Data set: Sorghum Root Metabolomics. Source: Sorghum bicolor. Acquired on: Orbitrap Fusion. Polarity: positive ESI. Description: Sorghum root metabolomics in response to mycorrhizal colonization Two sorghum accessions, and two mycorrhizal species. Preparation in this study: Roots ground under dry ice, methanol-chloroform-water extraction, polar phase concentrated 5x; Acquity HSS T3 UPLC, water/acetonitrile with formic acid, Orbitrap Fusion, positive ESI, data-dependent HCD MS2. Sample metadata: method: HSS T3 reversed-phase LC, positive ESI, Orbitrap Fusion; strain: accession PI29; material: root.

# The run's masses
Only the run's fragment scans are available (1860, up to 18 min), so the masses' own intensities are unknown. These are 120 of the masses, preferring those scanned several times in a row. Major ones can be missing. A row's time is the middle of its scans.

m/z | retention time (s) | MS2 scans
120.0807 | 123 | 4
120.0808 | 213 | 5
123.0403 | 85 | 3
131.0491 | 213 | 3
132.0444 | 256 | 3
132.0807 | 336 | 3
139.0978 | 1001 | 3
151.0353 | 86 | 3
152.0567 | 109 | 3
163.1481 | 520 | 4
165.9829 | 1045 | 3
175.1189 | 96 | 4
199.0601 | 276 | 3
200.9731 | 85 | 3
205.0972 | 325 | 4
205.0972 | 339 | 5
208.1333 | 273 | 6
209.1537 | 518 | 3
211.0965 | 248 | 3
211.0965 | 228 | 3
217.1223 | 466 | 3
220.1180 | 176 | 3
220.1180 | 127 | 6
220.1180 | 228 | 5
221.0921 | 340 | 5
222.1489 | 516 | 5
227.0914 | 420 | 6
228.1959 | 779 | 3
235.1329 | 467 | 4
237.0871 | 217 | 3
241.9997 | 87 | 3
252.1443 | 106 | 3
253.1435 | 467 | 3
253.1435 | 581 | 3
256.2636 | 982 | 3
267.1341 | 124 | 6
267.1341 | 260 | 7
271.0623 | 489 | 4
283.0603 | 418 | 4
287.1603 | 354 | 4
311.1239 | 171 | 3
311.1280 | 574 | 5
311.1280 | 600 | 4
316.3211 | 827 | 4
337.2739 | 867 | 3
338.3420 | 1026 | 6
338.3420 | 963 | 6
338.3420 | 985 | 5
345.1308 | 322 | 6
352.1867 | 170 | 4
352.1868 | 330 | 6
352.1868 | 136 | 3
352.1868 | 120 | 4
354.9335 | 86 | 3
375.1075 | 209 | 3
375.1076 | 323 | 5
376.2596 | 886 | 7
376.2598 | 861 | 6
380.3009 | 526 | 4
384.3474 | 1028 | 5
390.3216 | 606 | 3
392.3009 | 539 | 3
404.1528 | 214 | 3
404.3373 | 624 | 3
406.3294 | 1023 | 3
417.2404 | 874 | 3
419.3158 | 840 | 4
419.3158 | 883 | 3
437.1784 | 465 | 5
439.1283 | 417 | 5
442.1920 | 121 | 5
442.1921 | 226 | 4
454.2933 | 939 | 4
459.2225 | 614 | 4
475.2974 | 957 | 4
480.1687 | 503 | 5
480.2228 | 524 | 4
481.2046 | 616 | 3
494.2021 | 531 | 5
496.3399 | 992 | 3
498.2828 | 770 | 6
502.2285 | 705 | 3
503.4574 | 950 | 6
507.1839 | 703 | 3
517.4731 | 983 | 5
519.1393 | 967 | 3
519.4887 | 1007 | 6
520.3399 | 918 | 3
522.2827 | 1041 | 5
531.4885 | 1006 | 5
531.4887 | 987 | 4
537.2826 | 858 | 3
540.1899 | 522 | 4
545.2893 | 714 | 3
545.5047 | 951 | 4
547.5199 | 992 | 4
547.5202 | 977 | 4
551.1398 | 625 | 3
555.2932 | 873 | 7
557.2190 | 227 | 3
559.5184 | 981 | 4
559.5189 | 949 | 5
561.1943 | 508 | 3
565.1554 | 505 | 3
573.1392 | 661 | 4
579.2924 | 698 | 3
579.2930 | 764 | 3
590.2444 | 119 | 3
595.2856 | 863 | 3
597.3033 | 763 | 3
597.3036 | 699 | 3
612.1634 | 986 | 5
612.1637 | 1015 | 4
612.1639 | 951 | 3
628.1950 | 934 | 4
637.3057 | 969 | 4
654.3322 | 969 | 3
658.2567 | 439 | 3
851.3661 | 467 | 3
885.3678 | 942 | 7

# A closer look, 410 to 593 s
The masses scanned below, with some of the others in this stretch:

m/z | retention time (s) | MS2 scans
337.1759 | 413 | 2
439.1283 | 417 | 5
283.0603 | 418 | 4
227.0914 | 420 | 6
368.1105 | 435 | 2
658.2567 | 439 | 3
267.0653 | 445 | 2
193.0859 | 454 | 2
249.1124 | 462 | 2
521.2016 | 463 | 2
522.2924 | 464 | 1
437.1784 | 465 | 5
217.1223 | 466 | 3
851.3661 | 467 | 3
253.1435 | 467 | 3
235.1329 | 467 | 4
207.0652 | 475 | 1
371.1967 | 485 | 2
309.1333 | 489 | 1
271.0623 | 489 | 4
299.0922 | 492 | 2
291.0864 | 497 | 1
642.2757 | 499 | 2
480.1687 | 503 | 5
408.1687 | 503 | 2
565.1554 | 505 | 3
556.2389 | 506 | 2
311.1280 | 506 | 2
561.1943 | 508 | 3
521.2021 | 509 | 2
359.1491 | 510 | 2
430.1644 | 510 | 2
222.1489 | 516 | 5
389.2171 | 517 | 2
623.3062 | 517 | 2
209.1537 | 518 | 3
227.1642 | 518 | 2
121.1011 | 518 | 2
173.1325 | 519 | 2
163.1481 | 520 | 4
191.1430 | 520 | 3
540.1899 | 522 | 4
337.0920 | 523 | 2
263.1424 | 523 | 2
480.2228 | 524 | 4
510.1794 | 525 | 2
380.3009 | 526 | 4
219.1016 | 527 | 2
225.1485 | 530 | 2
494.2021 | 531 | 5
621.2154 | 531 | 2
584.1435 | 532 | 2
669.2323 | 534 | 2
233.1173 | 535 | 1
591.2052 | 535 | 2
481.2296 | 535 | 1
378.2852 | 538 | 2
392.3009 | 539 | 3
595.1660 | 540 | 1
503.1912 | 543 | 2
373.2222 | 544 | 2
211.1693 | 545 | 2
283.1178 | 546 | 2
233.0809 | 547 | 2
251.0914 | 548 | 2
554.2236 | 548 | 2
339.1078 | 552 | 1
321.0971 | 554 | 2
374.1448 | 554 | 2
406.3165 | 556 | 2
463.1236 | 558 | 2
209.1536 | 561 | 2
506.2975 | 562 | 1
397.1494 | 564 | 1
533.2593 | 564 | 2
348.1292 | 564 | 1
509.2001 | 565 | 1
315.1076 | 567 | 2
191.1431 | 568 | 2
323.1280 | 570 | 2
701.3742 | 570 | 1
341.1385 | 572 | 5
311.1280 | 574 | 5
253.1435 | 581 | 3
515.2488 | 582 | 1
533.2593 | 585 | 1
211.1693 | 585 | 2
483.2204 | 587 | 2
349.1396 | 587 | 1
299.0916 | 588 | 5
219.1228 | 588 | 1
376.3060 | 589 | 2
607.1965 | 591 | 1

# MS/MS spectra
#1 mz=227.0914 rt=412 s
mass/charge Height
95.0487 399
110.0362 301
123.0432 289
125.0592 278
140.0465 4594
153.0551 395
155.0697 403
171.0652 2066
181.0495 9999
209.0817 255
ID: [M+H]+ of C11H14O5; a weak lead is COc1cc(C(=O)CCO)cc(OC)c1O or something close to it. (p = 0.52). Class: Organooxygen compounds.
Peak formulas, by exact mass:
m/z 140.0465 C7H8O3+•
m/z 155.0697 C8H11O3+ (C3H4O2 lost)
m/z 171.0652 C8H11O4+ (C3H4O lost)
m/z 181.0495 C9H9O4+ (C2H6O lost)
Candidates for C11H14O5 [M+H]+, with the chance of each:
COc1cc(C(=O)CCO)cc(OC)c1O 0.33
3-hydroxy-1-(3-hydroxy-4,5-dimethoxyphenyl)propan-1-one, COc1cc(C(=O)CCO)cc(O)c1OC 0.04
something else 0.63

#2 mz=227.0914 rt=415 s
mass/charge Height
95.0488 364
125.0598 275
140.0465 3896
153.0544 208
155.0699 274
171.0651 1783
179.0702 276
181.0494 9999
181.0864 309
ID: [M+H]+ of C11H14O5; a weak lead is COc1cc(C(=O)CCO)cc(OC)c1O or something close to it. (p = 0.52). Class: Organooxygen compounds.
Peak formulas, by exact mass:
m/z 140.0465 C7H8O3+•
m/z 171.0651 C8H11O4+ (C3H4O lost)
m/z 181.0494 C9H9O4+ (C2H6O lost)
Candidates for C11H14O5 [M+H]+, with the chance of each:
COc1cc(C(=O)CCO)cc(OC)c1O 0.33
3-hydroxy-1-(3-hydroxy-4,5-dimethoxyphenyl)propan-1-one, COc1cc(C(=O)CCO)cc(O)c1OC 0.04
something else 0.63

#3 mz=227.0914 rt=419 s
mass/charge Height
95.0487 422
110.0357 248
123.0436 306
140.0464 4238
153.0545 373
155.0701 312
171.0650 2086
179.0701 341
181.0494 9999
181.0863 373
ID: [M+H]+ of C11H14O5; a weak lead is COc1cc(C(=O)CCO)cc(OC)c1O or something close to it. (p = 0.52). Class: Organooxygen compounds.
Peak formulas, by exact mass:
m/z 95.0487 C6H7O+
m/z 140.0464 C7H8O3+•
m/z 171.0650 C8H11O4+ (C3H4O lost)
m/z 181.0494 C9H9O4+ (C2H6O lost)
Candidates for C11H14O5 [M+H]+, with the chance of each:
COc1cc(C(=O)CCO)cc(OC)c1O 0.33
3-hydroxy-1-(3-hydroxy-4,5-dimethoxyphenyl)propan-1-one, COc1cc(C(=O)CCO)cc(O)c1OC 0.04
something else 0.63

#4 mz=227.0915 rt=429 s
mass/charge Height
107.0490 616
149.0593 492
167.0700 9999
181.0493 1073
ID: Tentatively Papyracillic acid A, C=C1C(C)C(C)(O)OC12OC(=O)C=C2OC (C11H14O5, [M+H]+). (p = 0.58).
Peak formulas, by exact mass:
m/z 107.0490 C7H7O+
m/z 149.0593 C9H9O2+ (C2H6O3 lost)
m/z 167.0700 C9H11O3+ (C2H4O2 lost)
m/z 181.0493 C9H9O4+ (C2H6O lost)
Candidates for C11H14O5 [M+H]+, with the chance of each:
Papyracillic acid A, C=C1C(C)C(C)(O)OC12OC(=O)C=C2OC 0.58
something else 0.42

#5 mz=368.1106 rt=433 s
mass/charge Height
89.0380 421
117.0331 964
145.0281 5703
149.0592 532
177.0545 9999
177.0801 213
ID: Formula candidates: C18H19NNaO6+ 0.41; C15H23KNO7+ 0.16. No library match.

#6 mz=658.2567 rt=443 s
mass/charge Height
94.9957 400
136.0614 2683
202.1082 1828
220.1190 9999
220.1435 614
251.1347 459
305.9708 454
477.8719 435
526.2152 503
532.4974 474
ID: Low-mass fragments fit 136.0614 C5H6N5+. Possible markers: 136.0614 (protonated adenine). Formula candidates: C27H40N5O14+ 0.15. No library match.

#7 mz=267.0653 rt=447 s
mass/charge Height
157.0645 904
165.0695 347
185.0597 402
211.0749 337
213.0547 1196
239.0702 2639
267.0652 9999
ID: Ion C16H11O4+, likely [M+H]+ of C16H10O4; structure open. (p = 0.73).
Peak formulas, by exact mass:
m/z 165.0695 C13H9+
m/z 185.0597 C12H9O2+ (C4H2O2 lost)
m/z 211.0749 C14H11O2+ (C2O2 lost)
m/z 213.0547 C13H9O3+ (C3H2O lost)
m/z 239.0702 C15H11O3+ (CO lost)
m/z 267.0652 C16H11O4+ precursor

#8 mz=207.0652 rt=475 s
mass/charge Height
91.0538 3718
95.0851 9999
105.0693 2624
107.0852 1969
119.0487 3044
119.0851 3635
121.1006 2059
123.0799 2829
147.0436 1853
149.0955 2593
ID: The ion is C11H11O4+. (p = 0.97).
Peak formulas, by exact mass:
m/z 91.0538 C7H7+
m/z 105.0693 C8H9+
m/z 107.0852 C8H11+ (C3O4 lost)
m/z 119.0487 C8H7O+ (C3H4O3 lost)
m/z 119.0851 C9H11+ (C2O4 lost)
m/z 123.0799 C8H11O+ (C3O3 lost)
m/z 147.0436 C9H7O2+ (C2H4O2 lost)

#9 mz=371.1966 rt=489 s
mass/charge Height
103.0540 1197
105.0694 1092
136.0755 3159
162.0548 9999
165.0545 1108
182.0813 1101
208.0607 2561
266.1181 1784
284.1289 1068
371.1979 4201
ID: The ion is C21H27N2O4+. (p = 0.99).
Peak formulas, by exact mass:
m/z 103.0540 C8H7+
m/z 105.0694 C8H9+
m/z 136.0755 C8H10NO+
m/z 162.0548 C9H8NO2+
m/z 165.0545 C9H9O3+
m/z 182.0813 C9H12NO3+
m/z 208.0607 C10H10NO4+
m/z 371.1979 C21H27N2O4+ precursor

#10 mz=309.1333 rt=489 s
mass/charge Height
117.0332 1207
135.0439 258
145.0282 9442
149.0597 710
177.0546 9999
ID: Ion C16H21O6+, likely [M+H]+ of C16H20O6; structure open. (p = 0.97). Class: Cinnamic acids and derivatives.
Peak formulas, by exact mass:
m/z 117.0332 C8H5O+
m/z 145.0282 C9H5O2+
m/z 149.0597 C9H9O2+
m/z 177.0546 C10H9O3+
Candidates for C16H20O6 [M+H]+, with the chance of each:
COc1cc(C=CC(=O)OCCCCCC(=O)O)ccc1O 0.09
COc1cc(C=CC(=O)OC(CC(C)C)C(=O)O)ccc1O (in silico) 0.05
something else 0.86

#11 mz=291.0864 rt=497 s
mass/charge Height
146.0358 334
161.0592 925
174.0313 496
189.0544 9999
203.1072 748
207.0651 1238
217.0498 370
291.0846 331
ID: The ion is C15H15O6+. (p = 1.00).
Peak formulas, by exact mass:
m/z 161.0592 C10H9O2+
m/z 189.0544 C11H9O3+
m/z 207.0651 C11H11O4+ (C4H4O2 lost)
m/z 291.0846 C15H15O6+ precursor

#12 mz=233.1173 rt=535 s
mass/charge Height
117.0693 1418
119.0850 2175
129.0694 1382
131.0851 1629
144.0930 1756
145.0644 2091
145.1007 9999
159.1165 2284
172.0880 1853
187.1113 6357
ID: Level 3: related to the [M+H]+ ion of Arglabin, C=C1C(=O)OC2C1CCC1(C)OC13CC=C(C)C23, with -CH2 (-14.0157 Da). Likely C14H16O3, observed as [M+H]+. Treat the relationship as a lead only.
Peak formulas, by exact mass:
m/z 117.0693 C9H9+
m/z 119.0850 C9H11+
m/z 129.0694 C10H9+
m/z 131.0851 C10H11+
m/z 145.0644 C10H9O+ (C4H8O2 lost)
m/z 145.1007 C11H13+ (C3H4O3 lost)
m/z 159.1165 C12H15+ (C2H2O3 lost)
m/z 187.1113 C13H15O+ (CH2O2 lost)

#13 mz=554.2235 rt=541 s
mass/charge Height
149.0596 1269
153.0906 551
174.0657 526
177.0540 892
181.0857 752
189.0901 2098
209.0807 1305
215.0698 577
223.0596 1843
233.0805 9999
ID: Ion C26H36NO12+, likely [M+NH4]+ of C26H32O12; structure open. (p = 0.94). Class: Lignan glycosides.
Peak formulas, by exact mass:
m/z 149.0596 C9H9O2+
m/z 153.0906 C9H13O2+
m/z 177.0540 C10H9O3+
m/z 181.0857 C10H13O3+
m/z 189.0901 C12H13O2+
m/z 209.0807 C11H13O4+
m/z 215.0698 C13H11O3+
m/z 223.0596 C11H11O5+
m/z 233.0805 C13H13O4+

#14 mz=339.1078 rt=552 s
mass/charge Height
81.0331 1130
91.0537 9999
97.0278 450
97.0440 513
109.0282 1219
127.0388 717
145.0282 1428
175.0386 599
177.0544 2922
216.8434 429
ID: The ion is C16H19O8+. (p = 1.00).
Peak formulas, by exact mass:
m/z 81.0331 C5H5O+
m/z 91.0537 C7H7+
m/z 97.0278 C5H5O2+
m/z 109.0282 C6H5O2+
m/z 127.0388 C6H7O3+
m/z 145.0282 C9H5O2+
m/z 175.0386 C10H7O3+
m/z 177.0544 C10H9O3+

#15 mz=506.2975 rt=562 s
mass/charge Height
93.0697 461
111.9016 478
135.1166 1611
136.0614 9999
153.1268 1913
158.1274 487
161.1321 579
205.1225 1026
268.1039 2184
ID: The ion is C25H40N5O6+. (p = 0.98).
Peak formulas, by exact mass:
m/z 93.0697 C7H9+
m/z 135.1166 C10H15+
m/z 136.0614 C5H6N5+
m/z 153.1268 C10H17O+
m/z 158.1274 C7H16N3O+
m/z 161.1321 C12H17+
m/z 205.1225 C13H17O2+
m/z 268.1039 C10H14N5O4+

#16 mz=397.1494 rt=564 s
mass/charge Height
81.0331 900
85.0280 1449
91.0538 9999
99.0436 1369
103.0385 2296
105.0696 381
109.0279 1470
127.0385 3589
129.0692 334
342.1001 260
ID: The ion is C19H25O9+. (p = 0.99).
Peak formulas, by exact mass:
m/z 81.0331 C5H5O+
m/z 85.0280 C4H5O2+
m/z 91.0538 C7H7+
m/z 99.0436 C5H7O2+
m/z 103.0385 C4H7O3+
m/z 109.0279 C6H5O2+
m/z 127.0385 C6H7O3+

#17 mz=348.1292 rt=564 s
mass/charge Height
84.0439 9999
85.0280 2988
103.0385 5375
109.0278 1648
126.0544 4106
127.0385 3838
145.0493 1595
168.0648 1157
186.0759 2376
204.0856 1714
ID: The ion is C14H22NO9+. (p = 0.98). Class: Organooxygen compounds.
Peak formulas, by exact mass:
m/z 84.0439 C4H6NO+
m/z 85.0280 C4H5O2+
m/z 103.0385 C4H7O3+
m/z 109.0278 C6H5O2+
m/z 126.0544 C6H8NO2+
m/z 127.0385 C6H7O3+
m/z 145.0493 C6H9O4+
m/z 168.0648 C8H10NO3+
m/z 186.0759 C8H12NO4+
m/z 204.0856 C8H14NO5+

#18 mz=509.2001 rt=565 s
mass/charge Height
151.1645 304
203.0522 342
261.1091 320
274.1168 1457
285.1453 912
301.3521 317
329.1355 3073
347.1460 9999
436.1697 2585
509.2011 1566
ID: Ion C23H34NaO11+, likely [M+Na]+ of C23H34O11; structure open. (p = 0.91).
Peak formulas, by exact mass:
m/z 274.1168 C14H19NaO4+•
m/z 285.1453 C16H22NaO3+
m/z 329.1355 C17H22NaO5+
m/z 347.1460 C17H24NaO6+
m/z 436.1697 C20H29NaO9+•
m/z 509.2011 C23H34NaO11+ precursor

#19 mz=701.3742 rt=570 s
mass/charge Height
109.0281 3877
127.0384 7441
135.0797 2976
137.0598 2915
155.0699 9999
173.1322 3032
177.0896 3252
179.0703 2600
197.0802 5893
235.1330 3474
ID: Low-mass fragments fit 173.1322 C13H17+, 155.0699 C8H11O3+, 137.0598 C8H9O2+, 135.0797 C9H11O+, 127.0384 C6H7O3+, 109.0281 C6H5O2+. No confident formula. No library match.

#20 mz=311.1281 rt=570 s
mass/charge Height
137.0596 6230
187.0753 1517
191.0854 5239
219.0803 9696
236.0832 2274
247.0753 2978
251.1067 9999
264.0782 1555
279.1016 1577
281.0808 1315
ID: The ion is C19H19O4+. (p = 1.00).
Peak formulas, by exact mass:
m/z 137.0596 C8H9O2+
m/z 187.0753 C12H11O2+
m/z 191.0854 C15H11+
m/z 219.0803 C16H11O+ (C3H8O3 lost)
m/z 236.0832 C16H12O2+•
m/z 247.0753 C17H11O2+
m/z 251.1067 C17H15O2+ (C2H4O2 lost)
m/z 264.0782 C17H12O3+•
m/z 279.1016 C18H15O3+ (CH4O lost)
m/z 281.0808 C17H13O4+ (C2H6 lost)

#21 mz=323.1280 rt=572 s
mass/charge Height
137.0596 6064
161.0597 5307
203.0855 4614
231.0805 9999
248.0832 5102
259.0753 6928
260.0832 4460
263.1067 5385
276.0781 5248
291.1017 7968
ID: The ion is C20H19O4+. (p = 1.00).
Peak formulas, by exact mass:
m/z 137.0596 C8H9O2+
m/z 161.0597 C10H9O2+
m/z 203.0855 C16H11+
m/z 231.0805 C17H11O+ (C3H8O3 lost)
m/z 248.0832 C17H12O2+•
m/z 259.0753 C18H11O2+
m/z 260.0832 C18H12O2+•
m/z 263.1067 C18H15O2+ (C2H4O2 lost)
m/z 276.0781 C18H12O3+•
m/z 291.1017 C19H15O3+ (CH4O lost)

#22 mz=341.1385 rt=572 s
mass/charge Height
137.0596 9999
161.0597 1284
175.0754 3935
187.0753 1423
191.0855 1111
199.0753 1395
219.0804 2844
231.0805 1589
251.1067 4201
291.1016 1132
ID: The ion is C20H21O5+. (p = 1.00).
Peak formulas, by exact mass:
m/z 137.0596 C8H9O2+
m/z 161.0597 C10H9O2+
m/z 175.0754 C11H11O2+
m/z 187.0753 C12H11O2+
m/z 191.0855 C15H11+
m/z 199.0753 C13H11O2+
m/z 219.0804 C16H11O+
m/z 231.0805 C17H11O+
m/z 251.1067 C17H15O2+ (C3H6O3 lost)
m/z 291.1016 C19H15O3+
Candidates for C20H22O6 [M+H-H2O]+, with the chance of each:
Dehydrodiconiferyl alcohol, COc1cc(C2Oc3c(OC)cc(C=CCO)cc3C2CO)ccc1O 0.10
COc1cc(C2Oc3cc(C=CCO)cc(OC)c3C2CO)ccc1O 0.03
something else 0.87

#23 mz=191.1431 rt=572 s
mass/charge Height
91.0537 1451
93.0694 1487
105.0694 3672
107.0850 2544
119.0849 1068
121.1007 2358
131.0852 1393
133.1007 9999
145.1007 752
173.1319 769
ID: The ion is C13H19O+. May be an in-source fragment. (p = 1.00).
Peak formulas, by exact mass:
m/z 91.0537 C7H7+
m/z 93.0694 C7H9+ (C6H10O lost)
m/z 105.0694 C8H9+ (C5H10O lost)
m/z 107.0850 C8H11+ (C5H8O lost)
m/z 119.0849 C9H11+ (C4H8O lost)
m/z 121.1007 C9H13+ (C4H6O lost)
m/z 131.0852 C10H11+ (C3H8O lost)
m/z 133.1007 C10H13+ (C3H6O lost)
m/z 145.1007 C11H13+ (C2H6O lost)
m/z 173.1319 C13H17+ (H2O lost)

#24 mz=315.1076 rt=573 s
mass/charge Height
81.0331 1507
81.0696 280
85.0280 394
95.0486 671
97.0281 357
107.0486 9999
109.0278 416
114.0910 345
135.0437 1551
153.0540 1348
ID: Ion C14H19O8+, likely [M+H]+ of C14H18O8; structure open. (p = 0.72).
Peak formulas, by exact mass:
m/z 81.0331 C5H5O+
m/z 95.0486 C6H7O+
m/z 107.0486 C7H7O+
m/z 109.0278 C6H5O2+
m/z 135.0437 C8H7O2+
m/z 153.0540 C8H9O3+

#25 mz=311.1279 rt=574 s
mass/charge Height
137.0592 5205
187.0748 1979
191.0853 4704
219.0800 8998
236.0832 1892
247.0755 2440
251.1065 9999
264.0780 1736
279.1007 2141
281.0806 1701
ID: The ion is C19H19O4+. (p = 1.00).
Peak formulas, by exact mass:
m/z 137.0592 C8H9O2+
m/z 187.0748 C12H11O2+
m/z 191.0853 C15H11+
m/z 219.0800 C16H11O+ (C3H8O3 lost)
m/z 236.0832 C16H12O2+•
m/z 247.0755 C17H11O2+
m/z 251.1065 C17H15O2+ (C2H4O2 lost)
m/z 264.0780 C17H12O3+•
m/z 279.1007 C18H15O3+ (CH4O lost)
m/z 281.0806 C17H13O4+ (C2H6 lost)

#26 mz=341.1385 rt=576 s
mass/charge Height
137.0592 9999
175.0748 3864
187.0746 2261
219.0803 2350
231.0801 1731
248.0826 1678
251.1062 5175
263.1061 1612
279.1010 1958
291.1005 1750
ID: The ion is C20H21O5+. (p = 1.00).
Peak formulas, by exact mass:
m/z 137.0592 C8H9O2+
m/z 175.0748 C11H11O2+
m/z 187.0746 C12H11O2+
m/z 219.0803 C16H11O+
m/z 231.0801 C17H11O+
m/z 248.0826 C17H12O2+•
m/z 251.1062 C17H15O2+ (C3H6O3 lost)
m/z 263.1061 C18H15O2+ (C2H6O3 lost)
m/z 279.1010 C18H15O3+ (C2H6O2 lost)
m/z 291.1005 C19H15O3+

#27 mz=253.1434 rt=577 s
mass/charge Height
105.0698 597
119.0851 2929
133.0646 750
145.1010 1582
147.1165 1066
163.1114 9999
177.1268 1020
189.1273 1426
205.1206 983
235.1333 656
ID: The ion is C14H21O4+. (p = 1.00).
Peak formulas, by exact mass:
m/z 105.0698 C8H9+
m/z 119.0851 C9H11+
m/z 133.0646 C9H9O+
m/z 145.1010 C11H13+
m/z 147.1165 C11H15+
m/z 163.1114 C11H15O+ (C3H6O3 lost)
m/z 177.1268 C12H17O+ (C2H4O3 lost)
m/z 189.1273 C13H17O+ (CH2O2 + H2O lost)

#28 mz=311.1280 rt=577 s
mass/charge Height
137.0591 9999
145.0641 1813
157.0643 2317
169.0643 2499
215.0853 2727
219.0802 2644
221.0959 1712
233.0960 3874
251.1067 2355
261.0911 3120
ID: The ion is C19H19O4+. (p = 1.00).
Peak formulas, by exact mass:
m/z 137.0591 C8H9O2+
m/z 145.0641 C10H9O+
m/z 157.0643 C11H9O+
m/z 169.0643 C12H9O+
m/z 215.0853 C17H11+
m/z 219.0802 C16H11O+ (C3H8O3 lost)
m/z 221.0959 C16H13O+ (C3H6O3 lost)
m/z 233.0960 C17H13O+ (C2H6O3 lost)
m/z 251.1067 C17H15O2+ (C2H4O2 lost)
m/z 261.0911 C18H13O2+

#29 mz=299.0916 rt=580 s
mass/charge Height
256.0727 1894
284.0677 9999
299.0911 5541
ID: Ion C17H15O5+, likely [M+H]+ of C17H14O5; structure open. (p = 0.77).
Peak formulas, by exact mass:
m/z 256.0727 C15H12O4+•
m/z 284.0677 C16H12O5+•
m/z 299.0911 C17H15O5+ precursor
Candidates for C17H14O5 [M+H]+, with the chance of each:
Apigenin dimethyl ether, COc1ccc(-c2cc(=O)c3c(O)cc(OC)cc3o2)cc1 0.10
COc1ccc(-c2coc3cc(OC)cc(O)c3c2=O)cc1 0.05
5,6-dihydroxy-2-(4-methoxyphenyl)-7-methylchromen-4-one, COc1ccc(-c2cc(=O)c3c(O)c(O)c(C)cc3o2)cc1 0.03
COc1cccc(-c2cc(=O)c3c(O)cc(OC)cc3o2)c1 0.03
something else 0.79

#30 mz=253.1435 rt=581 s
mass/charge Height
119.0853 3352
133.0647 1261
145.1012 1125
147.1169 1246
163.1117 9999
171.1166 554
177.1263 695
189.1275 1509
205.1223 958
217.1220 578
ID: Ion C14H21O4+, likely [M+H]+ of C14H20O4; structure open. (p = 0.95).
Peak formulas, by exact mass:
m/z 119.0853 C9H11+
m/z 133.0647 C9H9O+
m/z 145.1012 C11H13+
m/z 147.1169 C11H15+
m/z 163.1117 C11H15O+ (C3H6O3 lost)
m/z 171.1166 C13H15+
m/z 177.1263 C12H17O+ (C2H4O3 lost)
m/z 189.1275 C13H17O+ (CH2O2 + H2O lost)
m/z 205.1223 C13H17O2+ (CH4O2 lost)
m/z 217.1220 C14H17O2+ (2 H2O lost)

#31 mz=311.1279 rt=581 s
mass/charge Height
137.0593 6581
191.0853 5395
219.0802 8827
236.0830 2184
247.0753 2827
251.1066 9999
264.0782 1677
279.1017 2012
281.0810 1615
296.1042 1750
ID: The ion is C19H19O4+. (p = 1.00).
Peak formulas, by exact mass:
m/z 137.0593 C8H9O2+
m/z 191.0853 C15H11+
m/z 219.0802 C16H11O+ (C3H8O3 lost)
m/z 236.0830 C16H12O2+•
m/z 247.0753 C17H11O2+
m/z 251.1066 C17H15O2+ (C2H4O2 lost)
m/z 264.0782 C17H12O3+•
m/z 279.1017 C18H15O3+ (CH4O lost)
m/z 296.1042 C18H16O4+•

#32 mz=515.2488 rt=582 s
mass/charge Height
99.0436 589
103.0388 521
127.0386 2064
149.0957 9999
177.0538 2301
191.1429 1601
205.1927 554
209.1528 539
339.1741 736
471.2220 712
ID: The ion is C25H39O11+. (p = 0.99).
Peak formulas, by exact mass:
m/z 99.0436 C5H7O2+
m/z 103.0388 C4H7O3+
m/z 127.0386 C6H7O3+
m/z 149.0957 C10H13O+
m/z 177.0538 C10H9O3+
m/z 191.1429 C13H19O+
m/z 209.1528 C13H21O2+
m/z 471.2220 C23H35O10+ (C2H4O lost)

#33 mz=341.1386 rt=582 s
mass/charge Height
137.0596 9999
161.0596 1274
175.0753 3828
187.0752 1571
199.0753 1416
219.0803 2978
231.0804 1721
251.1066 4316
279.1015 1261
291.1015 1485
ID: The ion is C20H21O5+. (p = 1.00).
Peak formulas, by exact mass:
m/z 137.0596 C8H9O2+
m/z 161.0596 C10H9O2+
m/z 175.0753 C11H11O2+
m/z 187.0752 C12H11O2+
m/z 199.0753 C13H11O2+
m/z 219.0803 C16H11O+
m/z 231.0804 C17H11O+
m/z 251.1066 C17H15O2+ (C3H6O3 lost)
m/z 279.1015 C18H15O3+ (C2H6O2 lost)
m/z 291.1015 C19H15O3+
Candidates for C20H22O6 [M+H-H2O]+, with the chance of each:
Dehydrodiconiferyl alcohol, COc1cc(C2Oc3c(OC)cc(C=CCO)cc3C2CO)ccc1O 0.10
COc1cc(C2Oc3cc(C=CCO)cc(OC)c3C2CO)ccc1O 0.03
something else 0.87

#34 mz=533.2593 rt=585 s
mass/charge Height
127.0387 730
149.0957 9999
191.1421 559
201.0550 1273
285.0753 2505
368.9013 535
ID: The ion is C25H41O12+. (p = 0.99).
Peak formulas, by exact mass:
m/z 127.0387 C6H7O3+
m/z 149.0957 C10H13O+
m/z 191.1421 C13H19O+
m/z 201.0550 C12H9O3+
m/z 285.0753 C16H13O5+

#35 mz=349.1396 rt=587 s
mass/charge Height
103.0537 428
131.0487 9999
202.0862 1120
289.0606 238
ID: Best ion formula, uncertain: C17H21N2O6+. (p = 0.88).
Peak formulas, by exact mass:
m/z 103.0537 C8H7+
m/z 131.0487 C9H7O+
m/z 202.0862 C12H12NO2+

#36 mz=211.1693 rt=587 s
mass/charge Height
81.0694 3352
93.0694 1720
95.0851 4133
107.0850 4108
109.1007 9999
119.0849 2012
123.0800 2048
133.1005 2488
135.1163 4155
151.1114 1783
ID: Ion C13H23O2+, likely [M+H]+ of C13H22O2; structure open. (p = 0.81).
Peak formulas, by exact mass:
m/z 81.0694 C6H9+
m/z 93.0694 C7H9+
m/z 95.0851 C7H11+
m/z 107.0850 C8H11+
m/z 109.1007 C8H13+
m/z 123.0800 C8H11O+ (C5H12O lost)
m/z 133.1005 C10H13+
m/z 135.1163 C10H15+ (C3H8O2 lost)
m/z 151.1114 C10H15O+ (C3H8O lost)

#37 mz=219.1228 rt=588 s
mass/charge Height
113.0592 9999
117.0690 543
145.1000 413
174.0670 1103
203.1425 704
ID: Ion C10H19O5+, likely [M+H]+ of C10H18O5; structure open. (p = 0.85).
Peak formulas, by exact mass:
m/z 113.0592 C6H9O2+
m/z 117.0690 C9H9+

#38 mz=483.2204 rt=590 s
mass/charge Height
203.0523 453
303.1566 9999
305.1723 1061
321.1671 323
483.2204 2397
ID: Ion C22H36NaO10+, likely [M+Na]+ of C22H36O10; structure open. (p = 0.97).
Peak formulas, by exact mass:
m/z 203.0523 C6H12NaO6+
m/z 303.1566 C16H24NaO4+
m/z 305.1723 C16H26NaO4+
m/z 483.2204 C22H36NaO10+ precursor

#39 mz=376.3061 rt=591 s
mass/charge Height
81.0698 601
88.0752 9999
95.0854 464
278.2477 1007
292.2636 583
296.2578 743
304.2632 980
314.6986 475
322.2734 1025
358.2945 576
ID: Ion C20H42NO5+, likely [M+H]+ of C20H41NO5; structure open. (p = 0.96).
Peak formulas, by exact mass:
m/z 81.0698 C6H9+
m/z 88.0752 C4H10NO+
m/z 95.0854 C7H11+
m/z 278.2477 C18H32NO+
m/z 296.2578 C18H34NO2+
m/z 304.2632 C20H34NO+
m/z 322.2734 C20H36NO2+ (3 H2O lost)
m/z 358.2945 C20H40NO4+ (H2O lost)

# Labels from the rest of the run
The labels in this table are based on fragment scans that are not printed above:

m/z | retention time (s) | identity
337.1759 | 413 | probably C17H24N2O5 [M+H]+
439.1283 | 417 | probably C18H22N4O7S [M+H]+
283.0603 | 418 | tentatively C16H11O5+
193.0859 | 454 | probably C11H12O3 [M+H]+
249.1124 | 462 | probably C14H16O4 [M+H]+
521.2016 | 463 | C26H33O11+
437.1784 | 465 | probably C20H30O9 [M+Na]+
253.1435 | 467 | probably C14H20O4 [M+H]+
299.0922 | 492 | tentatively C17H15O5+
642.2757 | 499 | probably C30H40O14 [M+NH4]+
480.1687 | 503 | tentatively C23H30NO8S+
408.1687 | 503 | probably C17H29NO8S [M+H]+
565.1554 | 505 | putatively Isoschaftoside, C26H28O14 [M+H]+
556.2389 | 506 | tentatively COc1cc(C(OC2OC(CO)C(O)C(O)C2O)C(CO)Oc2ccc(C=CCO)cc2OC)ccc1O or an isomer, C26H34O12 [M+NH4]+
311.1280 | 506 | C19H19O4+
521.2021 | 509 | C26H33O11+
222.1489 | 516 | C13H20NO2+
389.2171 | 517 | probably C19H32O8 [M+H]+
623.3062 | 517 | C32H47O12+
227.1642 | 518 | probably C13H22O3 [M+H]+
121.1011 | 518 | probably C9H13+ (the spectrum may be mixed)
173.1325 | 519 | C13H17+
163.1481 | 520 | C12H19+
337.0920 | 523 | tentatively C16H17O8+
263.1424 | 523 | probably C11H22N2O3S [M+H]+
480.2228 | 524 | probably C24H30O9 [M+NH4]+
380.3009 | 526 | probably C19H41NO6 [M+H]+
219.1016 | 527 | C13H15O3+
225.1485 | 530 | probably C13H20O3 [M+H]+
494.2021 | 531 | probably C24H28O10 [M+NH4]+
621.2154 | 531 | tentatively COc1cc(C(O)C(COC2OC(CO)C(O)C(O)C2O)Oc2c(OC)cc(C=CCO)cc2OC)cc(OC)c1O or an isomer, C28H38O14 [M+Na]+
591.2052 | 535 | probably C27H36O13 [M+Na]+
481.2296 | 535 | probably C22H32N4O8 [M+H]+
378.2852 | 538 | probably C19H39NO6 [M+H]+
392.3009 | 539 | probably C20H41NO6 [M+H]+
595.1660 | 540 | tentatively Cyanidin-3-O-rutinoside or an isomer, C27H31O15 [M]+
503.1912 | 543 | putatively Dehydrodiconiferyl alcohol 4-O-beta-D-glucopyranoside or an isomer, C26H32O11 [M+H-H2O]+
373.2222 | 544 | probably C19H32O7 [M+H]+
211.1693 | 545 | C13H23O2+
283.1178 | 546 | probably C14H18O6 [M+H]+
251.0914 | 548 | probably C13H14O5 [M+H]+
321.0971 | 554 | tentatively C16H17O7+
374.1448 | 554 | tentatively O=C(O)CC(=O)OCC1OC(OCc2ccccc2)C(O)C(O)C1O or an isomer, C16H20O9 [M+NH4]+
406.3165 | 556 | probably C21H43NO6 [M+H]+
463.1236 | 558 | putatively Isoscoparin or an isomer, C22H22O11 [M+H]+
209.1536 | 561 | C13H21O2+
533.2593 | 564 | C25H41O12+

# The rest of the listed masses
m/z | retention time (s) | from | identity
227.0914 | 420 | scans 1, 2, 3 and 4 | tentatively COc1cc(C(=O)CCO)cc(OC)c1O or an isomer, C11H14O5 [M+H]+
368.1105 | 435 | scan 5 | unassigned
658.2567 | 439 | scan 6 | unassigned
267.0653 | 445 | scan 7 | probably C16H10O4 [M+H]+
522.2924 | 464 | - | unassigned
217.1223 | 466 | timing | probably [M+H-2H2O]+ of the molecule that gives 253.1435 (C14H20O4)
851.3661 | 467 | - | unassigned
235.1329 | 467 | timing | probably [M+H-H2O]+ of the molecule that gives 253.1435 (C14H20O4)
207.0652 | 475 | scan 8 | C11H11O4+
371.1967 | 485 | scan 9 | C21H27N2O4+
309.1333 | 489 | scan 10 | probably C16H20O6 [M+H]+
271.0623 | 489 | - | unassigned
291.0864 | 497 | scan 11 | C15H15O6+
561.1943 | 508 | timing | probably [M+Na]+ of the molecule that gives 556.2389 (C26H34O12)
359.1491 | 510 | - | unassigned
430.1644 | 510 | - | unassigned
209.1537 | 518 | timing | probably [M+H-H2O]+ of the molecule that gives 227.1642 (C13H22O3)
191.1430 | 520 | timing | probably [M+H-2H2O]+ of the molecule that gives 227.1642 (C13H22O3)
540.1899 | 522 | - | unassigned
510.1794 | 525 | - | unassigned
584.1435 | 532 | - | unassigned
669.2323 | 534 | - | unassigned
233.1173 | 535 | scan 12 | probably C14H16O3 [M+H]+
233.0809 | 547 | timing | probably [M+H-H2O]+ of the molecule that gives 251.0914 (C13H14O5)
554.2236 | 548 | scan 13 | probably C26H32O12 [M+NH4]+
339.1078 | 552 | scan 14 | C16H19O8+
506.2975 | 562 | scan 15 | C25H40N5O6+
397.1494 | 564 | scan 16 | C19H25O9+
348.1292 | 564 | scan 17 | C14H22NO9+
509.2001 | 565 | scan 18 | probably C23H34O11 [M+Na]+
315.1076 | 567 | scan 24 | probably C14H18O8 [M+H]+
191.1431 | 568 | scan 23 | C13H19O+
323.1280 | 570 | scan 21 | C20H19O4+
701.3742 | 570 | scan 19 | unassigned
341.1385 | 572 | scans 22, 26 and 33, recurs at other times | C20H21O5+ (perhaps background, or a peak's tail)
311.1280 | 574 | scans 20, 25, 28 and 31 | C19H19O4+
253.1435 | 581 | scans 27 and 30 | probably C14H20O4 [M+H]+
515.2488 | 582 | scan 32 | C25H39O11+
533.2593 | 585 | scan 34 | C25H41O12+
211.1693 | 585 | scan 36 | probably C13H22O2 [M+H]+
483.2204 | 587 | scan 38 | probably C22H36O10 [M+Na]+
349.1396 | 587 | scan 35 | tentatively C17H21N2O6+
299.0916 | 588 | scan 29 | probably C17H14O5 [M+H]+
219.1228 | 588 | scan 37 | probably C10H18O5 [M+H]+
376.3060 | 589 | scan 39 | probably C20H41NO5 [M+H]+
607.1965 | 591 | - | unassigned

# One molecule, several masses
- At 467 s, 3 masses probably come from one molecule, C14H20O4: 253.1435 [M+H]+, 235.1329 [M+H-H2O]+ and 217.1223 [M+H-2H2O]+.
- At 506 s, 2 masses probably come from one molecule, tentatively COc1cc(C(OC2OC(CO)C(O)C(O)C2O)C(CO)Oc2ccc(C=CCO)cc2OC)ccc1O or an isomer (C26H34O12): 556.2389 [M+NH4]+ and 561.1943 [M+Na]+.
- At 518 s, 3 masses probably come from one molecule, C13H22O3: 227.1642 [M+H]+, 209.1537 [M+H-H2O]+ and 191.1430 [M+H-2H2O]+.
- At 548 s, 2 masses probably come from one molecule, C13H14O5: 251.0914 [M+H]+ and 233.0809 [M+H-H2O]+.